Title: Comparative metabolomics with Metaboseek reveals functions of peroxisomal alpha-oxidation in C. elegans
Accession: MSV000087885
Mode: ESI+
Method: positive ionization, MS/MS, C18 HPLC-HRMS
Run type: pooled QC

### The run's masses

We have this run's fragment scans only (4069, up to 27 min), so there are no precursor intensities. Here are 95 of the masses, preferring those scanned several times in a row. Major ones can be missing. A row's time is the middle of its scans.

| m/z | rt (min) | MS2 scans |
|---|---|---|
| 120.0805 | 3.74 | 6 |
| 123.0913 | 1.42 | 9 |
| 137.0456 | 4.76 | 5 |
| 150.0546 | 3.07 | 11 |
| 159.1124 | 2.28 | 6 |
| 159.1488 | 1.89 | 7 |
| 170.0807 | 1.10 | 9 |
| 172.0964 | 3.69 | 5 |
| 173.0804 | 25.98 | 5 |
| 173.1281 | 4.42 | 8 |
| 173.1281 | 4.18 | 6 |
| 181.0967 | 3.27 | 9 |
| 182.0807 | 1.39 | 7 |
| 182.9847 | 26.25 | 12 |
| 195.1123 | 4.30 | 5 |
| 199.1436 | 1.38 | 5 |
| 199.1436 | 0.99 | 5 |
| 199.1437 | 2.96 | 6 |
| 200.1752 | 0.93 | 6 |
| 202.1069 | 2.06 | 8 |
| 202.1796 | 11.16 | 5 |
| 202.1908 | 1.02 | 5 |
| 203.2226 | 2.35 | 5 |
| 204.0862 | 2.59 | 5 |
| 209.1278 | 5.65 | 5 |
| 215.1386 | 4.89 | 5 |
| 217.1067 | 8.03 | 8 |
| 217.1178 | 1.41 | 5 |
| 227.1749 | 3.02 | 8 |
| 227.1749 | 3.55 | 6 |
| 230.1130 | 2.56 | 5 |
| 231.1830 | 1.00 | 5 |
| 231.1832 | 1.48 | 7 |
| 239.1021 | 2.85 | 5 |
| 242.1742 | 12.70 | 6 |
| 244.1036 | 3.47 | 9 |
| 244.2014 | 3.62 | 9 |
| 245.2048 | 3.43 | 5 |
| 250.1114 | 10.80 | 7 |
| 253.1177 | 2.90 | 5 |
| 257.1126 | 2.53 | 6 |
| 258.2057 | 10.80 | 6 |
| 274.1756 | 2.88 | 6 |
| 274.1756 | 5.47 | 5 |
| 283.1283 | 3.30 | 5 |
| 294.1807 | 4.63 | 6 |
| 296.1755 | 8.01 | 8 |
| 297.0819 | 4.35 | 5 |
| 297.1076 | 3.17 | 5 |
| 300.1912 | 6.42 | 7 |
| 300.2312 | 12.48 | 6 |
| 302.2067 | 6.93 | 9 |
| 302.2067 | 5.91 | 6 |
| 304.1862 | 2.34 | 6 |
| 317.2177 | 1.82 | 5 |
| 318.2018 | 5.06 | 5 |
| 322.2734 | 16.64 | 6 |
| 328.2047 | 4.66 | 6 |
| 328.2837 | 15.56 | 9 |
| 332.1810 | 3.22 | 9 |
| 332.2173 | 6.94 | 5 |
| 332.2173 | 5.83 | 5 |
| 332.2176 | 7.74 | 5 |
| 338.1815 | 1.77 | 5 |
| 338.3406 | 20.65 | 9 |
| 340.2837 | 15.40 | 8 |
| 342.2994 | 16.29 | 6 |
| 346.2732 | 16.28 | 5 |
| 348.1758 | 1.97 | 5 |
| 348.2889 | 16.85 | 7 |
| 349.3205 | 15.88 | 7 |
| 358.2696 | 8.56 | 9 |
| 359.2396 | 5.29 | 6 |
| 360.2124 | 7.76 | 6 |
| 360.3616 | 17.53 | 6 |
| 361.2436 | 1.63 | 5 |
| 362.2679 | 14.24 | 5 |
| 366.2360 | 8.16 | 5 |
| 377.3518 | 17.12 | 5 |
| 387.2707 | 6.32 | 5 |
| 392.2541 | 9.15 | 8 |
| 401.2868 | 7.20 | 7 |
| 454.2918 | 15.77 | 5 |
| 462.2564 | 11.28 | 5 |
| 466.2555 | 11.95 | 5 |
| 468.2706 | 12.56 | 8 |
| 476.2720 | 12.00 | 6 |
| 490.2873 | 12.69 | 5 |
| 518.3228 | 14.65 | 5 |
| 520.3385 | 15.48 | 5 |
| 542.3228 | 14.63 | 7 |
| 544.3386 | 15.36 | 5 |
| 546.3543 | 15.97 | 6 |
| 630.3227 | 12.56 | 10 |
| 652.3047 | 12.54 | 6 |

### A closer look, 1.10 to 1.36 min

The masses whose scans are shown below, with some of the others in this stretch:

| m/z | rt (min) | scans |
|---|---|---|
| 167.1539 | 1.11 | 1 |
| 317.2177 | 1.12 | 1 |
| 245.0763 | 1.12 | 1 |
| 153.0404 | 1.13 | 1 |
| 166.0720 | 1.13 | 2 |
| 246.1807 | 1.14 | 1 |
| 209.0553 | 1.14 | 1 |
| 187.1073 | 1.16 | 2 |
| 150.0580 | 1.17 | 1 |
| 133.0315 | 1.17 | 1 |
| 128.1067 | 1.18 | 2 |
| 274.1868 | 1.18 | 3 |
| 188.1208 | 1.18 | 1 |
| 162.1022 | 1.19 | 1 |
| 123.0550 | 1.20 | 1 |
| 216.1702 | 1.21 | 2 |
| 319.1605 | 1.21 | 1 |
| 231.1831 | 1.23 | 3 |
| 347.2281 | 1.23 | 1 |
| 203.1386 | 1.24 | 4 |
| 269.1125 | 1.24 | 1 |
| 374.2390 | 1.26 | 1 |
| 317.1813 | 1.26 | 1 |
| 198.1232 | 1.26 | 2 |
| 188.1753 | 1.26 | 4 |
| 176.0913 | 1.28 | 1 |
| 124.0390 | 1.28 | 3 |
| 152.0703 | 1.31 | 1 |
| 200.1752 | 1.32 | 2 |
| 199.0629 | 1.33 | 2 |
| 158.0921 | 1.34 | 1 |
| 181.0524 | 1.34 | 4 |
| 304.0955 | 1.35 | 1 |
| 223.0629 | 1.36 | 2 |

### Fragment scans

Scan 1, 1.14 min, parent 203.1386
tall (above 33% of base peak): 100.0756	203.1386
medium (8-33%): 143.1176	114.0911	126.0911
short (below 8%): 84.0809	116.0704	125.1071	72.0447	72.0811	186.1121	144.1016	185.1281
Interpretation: The ion is C9H19N2O3+. Estimated probability 0.92.
Assigned peaks:
m/z 84.0809 C5H10N+ (loss of C4H9NO3)
m/z 100.0756 C5H10NO+ (loss of C4H9NO2)
m/z 114.0911 C6H12NO+ (loss of C3H7NO2)
m/z 116.0704 C5H10NO2+ (loss of C4H9NO)
m/z 126.0911 C7H12NO+ (loss of C2H7NO2)
m/z 143.1176 C7H15N2O+ (loss of C2H4O2)
m/z 203.1386 precursor

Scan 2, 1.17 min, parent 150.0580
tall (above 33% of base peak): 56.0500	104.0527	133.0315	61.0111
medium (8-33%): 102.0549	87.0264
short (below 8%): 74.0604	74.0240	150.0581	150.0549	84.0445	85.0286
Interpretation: C5H11NO2S, seen as [M+H]+. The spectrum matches Methionine, CSCCC(N)C(=O)O (MSI level 2). Class: Carboxylic acids and derivatives.
Assigned peaks:
m/z 56.0500 C3H6N+ (loss of C2H6O2S)
m/z 61.0111 C2H5S+ (loss of C3H7NO2)
m/z 74.0240 C2H4NO2+ (loss of C3H8S)
m/z 74.0604 C3H8NO+ (loss of C2H4OS)
m/z 84.0445 C4H6NO+
m/z 85.0286 C4H5O2+
m/z 87.0264 C4H7S+ (loss of CH5NO2)
m/z 102.0549 C4H8NO2+ (loss of CH4S)
m/z 104.0527 C4H10NS+ (loss of CH2O2)
m/z 133.0315 C5H9O2S+ (loss of NH3)
m/z 150.0581 precursor

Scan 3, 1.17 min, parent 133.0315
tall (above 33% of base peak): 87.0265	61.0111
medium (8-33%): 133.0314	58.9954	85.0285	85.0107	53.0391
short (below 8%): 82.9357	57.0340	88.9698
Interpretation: Elutes with scan 2, and the two masses fit one molecule, C5H11NO2S, as [M+H]+ there and [M+H-NH3]+ here. That would make the ion C5H9O2S+.
Assigned peaks:
m/z 53.0391 C4H5+ (loss of CH4O2S)
m/z 57.0340 C3H5O+ (loss of C2H4OS)
m/z 58.9954 C2H3S+ (loss of C3H6O2)
m/z 61.0111 C2H5S+ (loss of C3H4O2)
m/z 85.0107 C4H5S+ (loss of CH4O2)
m/z 85.0285 C4H5O2+ (loss of CH4S)
m/z 87.0265 C4H7S+ (loss of CH2O2)
m/z 88.9698 C2HO2S+ (loss of C3H8)
m/z 133.0314 precursor
Possible structures for C5H8O2S [M+H]+ (probability):
3-methylsulfanyloxolan-2-one, CSC1CCOC1=O, p=42%
other, p=58%

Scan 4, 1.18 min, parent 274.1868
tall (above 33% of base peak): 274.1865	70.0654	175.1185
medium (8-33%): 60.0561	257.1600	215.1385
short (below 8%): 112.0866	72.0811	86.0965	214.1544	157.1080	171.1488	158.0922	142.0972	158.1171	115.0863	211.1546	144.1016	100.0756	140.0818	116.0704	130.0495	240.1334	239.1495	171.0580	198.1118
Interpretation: C11H24N5O3+; most likely C11H23N5O3 as [M+H]+. No structure assigned. Estimated probability 0.97. Class: Carboxylic acids and derivatives.
Assigned peaks:
m/z 70.0654 C4H8N+
m/z 72.0811 C4H10N+
m/z 86.0965 C5H12N+ (loss of C6H12N4O3)
m/z 100.0756 C5H10NO+ (loss of C6H14N4O2)
m/z 112.0866 C5H10N3+ (loss of C6H14N2O3)
m/z 115.0863 C5H11N2O+ (loss of C6H13N3O2)
m/z 142.0972 C6H12N3O+ (loss of C5H12N2O2)
m/z 144.1016 C7H14NO2+ (loss of C4H10N4O)
m/z 157.1080 C6H13N4O+ (loss of C5H11NO2)
m/z 158.0922 C6H12N3O2+ (loss of C5H12N2O)
m/z 158.1171 C8H16NO2+ (loss of C3H8N4O)
m/z 171.1488 C9H19N2O+ (loss of C2H5N3O2)
m/z 175.1185 C6H15N4O2+ (loss of C5H9NO)
m/z 211.1546 C10H19N4O+ (loss of CH5NO2)
m/z 214.1544 C10H20N3O2+ (loss of CH4N2O)
m/z 215.1385 C10H19N2O3+ (loss of CH5N3)
m/z 257.1600 C11H21N4O3+ (loss of NH3)
m/z 274.1865 precursor
Possible structures for C11H23N5O3 [M+H]+ (probability):
Arg-Val, CC(C)C(NC(=O)C(N)CCCNC(=N)N)C(=O)O, p=20%
other, p=80%

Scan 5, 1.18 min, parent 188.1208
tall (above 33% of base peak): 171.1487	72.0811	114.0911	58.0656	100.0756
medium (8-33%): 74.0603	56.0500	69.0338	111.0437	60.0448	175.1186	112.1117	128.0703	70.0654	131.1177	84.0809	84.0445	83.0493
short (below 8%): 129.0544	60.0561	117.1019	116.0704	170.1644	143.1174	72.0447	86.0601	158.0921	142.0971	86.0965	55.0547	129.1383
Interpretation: Low-mass fragments fit 112.1117 C7H14N+, 84.0809 C5H10N+, 72.0811 C4H10N+, 70.0654 C4H8N+. Formula: undetermined. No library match.

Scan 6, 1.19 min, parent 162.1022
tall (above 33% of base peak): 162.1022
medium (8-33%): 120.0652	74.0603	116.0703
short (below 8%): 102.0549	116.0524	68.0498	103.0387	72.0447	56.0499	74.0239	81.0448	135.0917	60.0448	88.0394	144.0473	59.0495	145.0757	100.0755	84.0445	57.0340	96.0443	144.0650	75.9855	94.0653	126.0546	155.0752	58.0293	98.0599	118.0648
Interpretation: Losses from the precursor: HCN to 135.0917. Low-mass fragments fit 145.0757 C9H9N2+, 135.0917 C8H11N2+, 118.0648 C8H8N+, 94.0653 C6H8N+, 81.0448 C4H5N2+, 68.0498 C4H6N+. Formula: undetermined. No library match.

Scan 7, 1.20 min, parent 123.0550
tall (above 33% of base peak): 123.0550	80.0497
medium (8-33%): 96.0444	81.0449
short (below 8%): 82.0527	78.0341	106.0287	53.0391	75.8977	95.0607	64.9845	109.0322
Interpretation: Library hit: Nicotinamide; C6H6N2O; [M+H]+; NC(=O)c1cccnc1. The isomer Isonicotinamide (NC(=O)c1ccncc1) fits about as well.
Assigned peaks:
m/z 53.0391 C4H5+ (loss of C2H2N2O)
m/z 78.0341 C5H4N+ (loss of CH3NO)
m/z 80.0497 C5H6N+ (loss of HNCO)
m/z 96.0444 C5H6NO+ (loss of HCN)
m/z 106.0287 C6H4NO+ (loss of NH3)
m/z 123.0550 precursor

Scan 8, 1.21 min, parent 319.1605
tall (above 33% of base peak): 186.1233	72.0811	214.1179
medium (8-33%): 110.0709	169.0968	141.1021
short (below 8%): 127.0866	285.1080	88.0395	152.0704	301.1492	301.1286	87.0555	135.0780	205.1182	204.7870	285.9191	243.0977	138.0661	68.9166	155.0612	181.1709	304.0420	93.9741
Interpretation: C12H23N4O6+; most likely C12H22N4O6 as [M+H]+. No structure assigned. Estimated probability 0.99. Class: Polypeptides.
Assigned peaks:
m/z 72.0811 C4H10N+
m/z 87.0555 C3H7N2O+
m/z 88.0395 C3H6NO2+
m/z 110.0709 C5H8N3+
m/z 127.0866 C6H11N2O+ (loss of C6H12N2O5)
m/z 141.1021 C7H13N2O+ (loss of C5H10N2O5)
m/z 152.0704 C8H10NO2+ (loss of C4H13N3O4)
m/z 169.0968 C8H13N2O2+ (loss of C4H10N2O4)
m/z 186.1233 C8H16N3O2+ (loss of C4H7NO4)
m/z 214.1179 C9H16N3O3+ (loss of C3H7NO3)
m/z 301.1492 C12H21N4O5+ (loss of H2O)
Possible structures for C12H22N4O6 [M+H]+ (probability):
Asn-Val-Ser, CC(C)C(NC(=O)C(N)CC(N)=O)C(=O)NC(CO)C(=O)O, p=44%
other, p=56%

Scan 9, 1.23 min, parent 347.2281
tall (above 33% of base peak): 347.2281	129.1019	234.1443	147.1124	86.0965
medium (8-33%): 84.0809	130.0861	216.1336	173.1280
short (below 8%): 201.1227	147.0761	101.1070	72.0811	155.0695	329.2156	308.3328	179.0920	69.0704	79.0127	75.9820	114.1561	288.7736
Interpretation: [M+H]+ of C15H30N4O5; a weak lead is isoleucylseryllysine, CCC(C)C(N)C(=O)NC(CO)C(=O)NC(CCCCN)C(=O)O or something close to it. Estimated probability 0.52. Class: Polypeptides.
Assigned peaks:
m/z 69.0704 C5H9+
m/z 72.0811 C4H10N+
m/z 84.0809 C5H10N+
m/z 86.0965 C5H12N+
m/z 101.1070 C5H13N2+
m/z 129.1019 C6H13N2O+
m/z 130.0861 C6H12NO2+
m/z 147.0761 C5H11N2O3+
m/z 147.1124 C6H15N2O2+
m/z 155.0695 C8H11O3+ (loss of C7H20N4O2)
m/z 173.1280 C8H17N2O2+ (loss of C7H14N2O3)
m/z 201.1227 C9H17N2O3+ (loss of C6H14N2O2)
m/z 216.1336 C9H18N3O3+ (loss of C6H13NO2)
m/z 234.1443 C9H20N3O4+ (loss of C6H11NO)
m/z 347.2281 precursor
Possible structures for C15H30N4O5 [M+H]+ (probability):
isoleucylseryllysine, CCC(C)C(N)C(=O)NC(CO)C(=O)NC(CCCCN)C(=O)O, p=23%
Leu-Ser-Lys, CC(C)CC(N)C(=O)NC(CO)C(=O)NC(CCCCN)C(=O)O, p=3%
other, p=74%

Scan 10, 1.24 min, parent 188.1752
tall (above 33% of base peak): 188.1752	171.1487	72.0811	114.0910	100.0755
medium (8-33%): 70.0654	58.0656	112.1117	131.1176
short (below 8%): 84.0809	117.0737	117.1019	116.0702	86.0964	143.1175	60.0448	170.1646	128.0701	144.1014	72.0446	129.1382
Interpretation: Best structure, with high confidence: N8-Acetylspermidine, CC(=O)NCCCCNCCCN (C9H21N3O, [M+H]+). Estimated probability 0.94. Class: Carboximidic acids and derivatives.
Assigned peaks:
m/z 58.0656 C3H8N+ (loss of C6H14N2O)
m/z 70.0654 C4H8N+ (loss of C5H14N2O)
m/z 72.0811 C4H10N+ (loss of C5H12N2O)
m/z 84.0809 C5H10N+ (loss of C4H12N2O)
m/z 100.0755 C5H10NO+ (*CCCNC(C)=O)
m/z 112.1117 C7H14N+ (loss of C2H8N2O)
m/z 114.0910 C6H12NO+ (*CCCCNC(C)=O)
m/z 117.1019 C5H13N2O+ (loss of C4H9N)
m/z 131.1176 C6H15N2O+ (*NCCCCNC(C)=O)
m/z 171.1487 C9H19N2O+ (loss of NH3)
m/z 188.1752 precursor
Possible structures for C9H21N3O [M+H]+ (probability):
N8-Acetylspermidine, CC(=O)NCCCCNCCCN, p=94%
other, p=6%

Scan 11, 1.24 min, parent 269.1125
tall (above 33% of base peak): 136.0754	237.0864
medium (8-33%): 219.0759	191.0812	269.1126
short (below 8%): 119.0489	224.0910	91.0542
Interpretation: [M+H]+ of C12H16N2O5; a weak lead is Tyrosyl-Serine, NC(Cc1ccc(O)cc1)C(=O)NC(CO)C(=O)O or something close to it. Estimated probability 0.52.
Assigned peaks:
m/z 136.0754 C8H10NO+ (loss of C4H7NO4)
m/z 191.0812 C10H11N2O2+ (loss of C2H6O3)
m/z 219.0759 C11H11N2O3+
m/z 237.0864 C11H13N2O4+ (loss of CH4O)
m/z 269.1126 precursor

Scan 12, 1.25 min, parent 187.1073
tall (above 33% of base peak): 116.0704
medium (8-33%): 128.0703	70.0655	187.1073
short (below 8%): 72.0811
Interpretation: Likely Alanyl-proline, CC(N)C(=O)N1CCCC1C(=O)O or a close isomer (C8H14N2O3, [M+H]+). Estimated probability 0.73.
Assigned peaks:
m/z 70.0655 C4H8N+ (loss of C4H7NO3)
m/z 116.0704 C5H10NO2+ (loss of C3H5NO)
m/z 128.0703 C6H10NO2+ (loss of C2H5NO)
m/z 187.1073 precursor

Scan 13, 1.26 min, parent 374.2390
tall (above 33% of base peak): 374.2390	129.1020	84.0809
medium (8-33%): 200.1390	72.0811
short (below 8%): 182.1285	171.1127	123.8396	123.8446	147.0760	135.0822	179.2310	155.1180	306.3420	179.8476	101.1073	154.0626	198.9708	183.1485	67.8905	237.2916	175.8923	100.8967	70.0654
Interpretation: Low-mass fragments fit 171.1127 C8H15N2O2+, 155.1180 C8H15N2O+, 147.0760 C5H11N2O3+, 129.1020 C6H13N2O+, 84.0809 C5H10N+. Often a marker: 84.0809 (lysine or pipecolate immonium); isomers are possible. Formula candidates: C16H32N5O5+ 0.33. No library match.

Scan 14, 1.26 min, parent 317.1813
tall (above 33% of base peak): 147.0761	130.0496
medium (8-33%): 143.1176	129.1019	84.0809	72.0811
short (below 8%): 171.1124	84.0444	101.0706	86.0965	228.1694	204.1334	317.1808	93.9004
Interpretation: C13H25N4O5+; most likely C13H24N4O5 as [M+H]+. No structure assigned. Estimated probability 0.96.
Assigned peaks:
m/z 72.0811 C4H10N+
m/z 84.0444 C4H6NO+
m/z 84.0809 C5H10N+
m/z 101.0706 C4H9N2O+
m/z 129.1019 C6H13N2O+ (loss of C7H12N2O4)
m/z 130.0496 C5H8NO3+ (loss of C8H17N3O2)
m/z 143.1176 C7H15N2O+ (loss of C6H10N2O4)
m/z 147.0761 C5H11N2O3+ (loss of C8H14N2O2)
m/z 171.1124 C8H15N2O2+ (loss of C5H10N2O3)
m/z 317.1808 precursor
Possible structures for C13H24N4O5 [M+H]+ (probability):
Gly-Leu-Gln, CC(C)CC(NC(=O)CN)C(=O)NC(CCC(N)=O)C(=O)O, p=17%
Gly-Ile-Gln, CCC(C)C(NC(=O)CN)C(=O)NC(CCC(N)=O)C(=O)O, p=12%
other, p=71%

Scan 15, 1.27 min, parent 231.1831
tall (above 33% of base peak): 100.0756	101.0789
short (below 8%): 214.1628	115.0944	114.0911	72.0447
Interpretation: Low-mass fragments fit 114.0911 C6H12NO+, 100.0756 C5H10NO+. Formula: undetermined. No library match.

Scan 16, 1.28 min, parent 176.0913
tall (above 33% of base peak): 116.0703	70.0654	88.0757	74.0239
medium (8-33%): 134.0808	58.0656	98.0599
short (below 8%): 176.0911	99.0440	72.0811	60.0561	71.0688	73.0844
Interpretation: C7H14NO4+; most likely C7H13NO4 as [M+H]+. No structure assigned. Estimated probability 0.99. Class: Carboxylic acids and derivatives.
Assigned peaks:
m/z 58.0656 C3H8N+ (loss of C4H6O4)
m/z 70.0654 C4H8N+ (loss of C3H6O4)
m/z 74.0239 C2H4NO2+ (loss of C5H10O2)
m/z 88.0757 C4H10NO+ (loss of C3H4O3)
m/z 98.0599 C5H8NO+ (loss of C2H6O3)
m/z 116.0703 C5H10NO2+ (loss of C2H4O2)
m/z 134.0808 C5H12NO3+ (loss of C2H2O)
m/z 176.0911 precursor
Possible structures for C7H13NO4 [M+H]+ (probability):
CC(=O)OCC(C)C(N)C(=O)O (in silico), p=8%
(3-amino-1-formyloxybutan-2-yl) acetate, CC(=O)OC(COC=O)C(C)N, p=3%
other, p=89%

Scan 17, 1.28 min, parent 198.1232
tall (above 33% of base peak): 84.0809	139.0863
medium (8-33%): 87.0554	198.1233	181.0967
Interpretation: The ion is C9H16N3O2+. Estimated probability 0.99.
Assigned peaks:
m/z 84.0809 C5H10N+ (loss of C4H6N2O2)
m/z 87.0554 C3H7N2O+ (loss of C6H9NO)
m/z 139.0863 C7H11N2O+ (loss of C2H5NO)
m/z 181.0967 C9H13N2O2+ (loss of NH3)
m/z 198.1233 precursor

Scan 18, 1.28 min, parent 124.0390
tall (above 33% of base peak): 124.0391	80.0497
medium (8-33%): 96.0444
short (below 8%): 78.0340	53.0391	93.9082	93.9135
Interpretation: Likely nicotinic acid, O=C(O)c1cccnc1 (C6H5NO2, [M+H]+). Estimated probability 0.74. Class: Pyridines and derivatives.
Assigned peaks:
m/z 53.0391 C4H5+ (loss of C2HNO2)
m/z 78.0340 C5H4N+ (loss of CH2O2)
m/z 80.0497 C5H6N+ (loss of CO2)
m/z 96.0444 C5H6NO+ (loss of CO)
m/z 124.0391 precursor
Possible structures for C6H5NO2 [M+H]+ (probability):
nicotinic acid, O=C(O)c1cccnc1, p=74%
Isonicotinic acid, O=C(O)c1ccncc1, p=7%
1,4-dihydrofuro[3,4-b]pyrrol-6-one, O=C1OCc2cc[nH]c21, p=3%
other, p=16%

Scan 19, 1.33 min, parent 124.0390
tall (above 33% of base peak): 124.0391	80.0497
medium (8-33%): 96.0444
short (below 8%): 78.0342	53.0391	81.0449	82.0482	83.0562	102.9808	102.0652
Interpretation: Likely nicotinic acid, O=C(O)c1cccnc1 (C6H5NO2, [M+H]+). Estimated probability 0.73. Class: Pyridines and derivatives.
Assigned peaks:
m/z 53.0391 C4H5+ (loss of C2HNO2)
m/z 78.0342 C5H4N+ (loss of CH2O2)
m/z 80.0497 C5H6N+ (loss of CO2)
m/z 96.0444 C5H6NO+ (loss of CO)
m/z 124.0391 precursor
Possible structures for C6H5NO2 [M+H]+ (probability):
nicotinic acid, O=C(O)c1cccnc1, p=73%
Isonicotinic acid, O=C(O)c1ccncc1, p=7%
1,4-dihydrofuro[3,4-b]pyrrol-6-one, O=C1OCc2cc[nH]c21, p=3%
other, p=17%

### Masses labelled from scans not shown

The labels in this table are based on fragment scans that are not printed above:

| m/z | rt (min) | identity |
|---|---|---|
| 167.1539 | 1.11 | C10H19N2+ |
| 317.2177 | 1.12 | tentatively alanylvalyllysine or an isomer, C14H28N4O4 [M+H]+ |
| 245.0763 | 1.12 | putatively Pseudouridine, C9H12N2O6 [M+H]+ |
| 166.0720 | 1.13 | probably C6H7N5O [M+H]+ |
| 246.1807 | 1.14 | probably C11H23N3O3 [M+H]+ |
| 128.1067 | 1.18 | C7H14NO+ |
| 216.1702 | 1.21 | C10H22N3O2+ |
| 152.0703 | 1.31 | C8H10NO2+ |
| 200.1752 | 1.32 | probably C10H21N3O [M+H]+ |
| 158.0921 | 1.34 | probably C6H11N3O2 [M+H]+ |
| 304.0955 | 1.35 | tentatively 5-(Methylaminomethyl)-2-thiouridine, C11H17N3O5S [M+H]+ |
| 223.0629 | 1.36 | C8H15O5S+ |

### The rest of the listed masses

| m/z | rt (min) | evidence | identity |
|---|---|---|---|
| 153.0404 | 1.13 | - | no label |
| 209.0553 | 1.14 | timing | probably [M+H-2H2O]+ of the molecule that gives 245.0763 (putatively Pseudouridine) |
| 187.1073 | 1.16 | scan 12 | likely Alanyl-proline or an isomer, C8H14N2O3 [M+H]+ |
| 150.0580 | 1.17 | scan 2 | putatively Methionine, C5H11NO2S [M+H]+ |
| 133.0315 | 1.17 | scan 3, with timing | probably [M+H-NH3]+ of the molecule that gives 150.0580 (putatively Methionine) |
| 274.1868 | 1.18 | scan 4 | probably C11H23N5O3 [M+H]+ |
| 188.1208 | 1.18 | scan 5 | no label |
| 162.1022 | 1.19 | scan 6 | no label |
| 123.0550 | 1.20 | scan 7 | putatively Nicotinamide or an isomer, C6H6N2O [M+H]+ |
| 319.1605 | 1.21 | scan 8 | probably C12H22N4O6 [M+H]+ |
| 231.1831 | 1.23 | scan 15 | no label |
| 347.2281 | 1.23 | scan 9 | tentatively isoleucylseryllysine or an isomer, C15H30N4O5 [M+H]+ |
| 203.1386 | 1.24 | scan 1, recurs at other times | C9H19N2O3+ (perhaps background, or a peak's tail) |
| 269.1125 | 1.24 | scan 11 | tentatively Tyrosyl-Serine or an isomer, C12H16N2O5 [M+H]+ |
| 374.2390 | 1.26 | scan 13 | no label |
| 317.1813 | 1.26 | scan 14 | probably C13H24N4O5 [M+H]+ |
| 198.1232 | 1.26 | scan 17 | C9H16N3O2+ |
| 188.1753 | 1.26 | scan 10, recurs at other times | N8-Acetylspermidine, C9H21N3O [M+H]+ (perhaps background, or a peak's tail) |
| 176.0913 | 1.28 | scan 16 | probably C7H13NO4 [M+H]+ |
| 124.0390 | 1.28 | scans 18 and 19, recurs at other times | likely nicotinic acid, C6H5NO2 [M+H]+ (perhaps background, or a peak's tail) |
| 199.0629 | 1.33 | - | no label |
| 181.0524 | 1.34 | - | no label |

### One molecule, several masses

- At 1.12 min, 2 masses probably come from one molecule, putatively Pseudouridine (C9H12N2O6): 245.0763 [M+H]+ and 209.0553 [M+H-2H2O]+.
- At 1.17 min, 2 masses probably come from one molecule, putatively Methionine (C5H11NO2S): 150.0580 [M+H]+ and 133.0315 [M+H-NH3]+.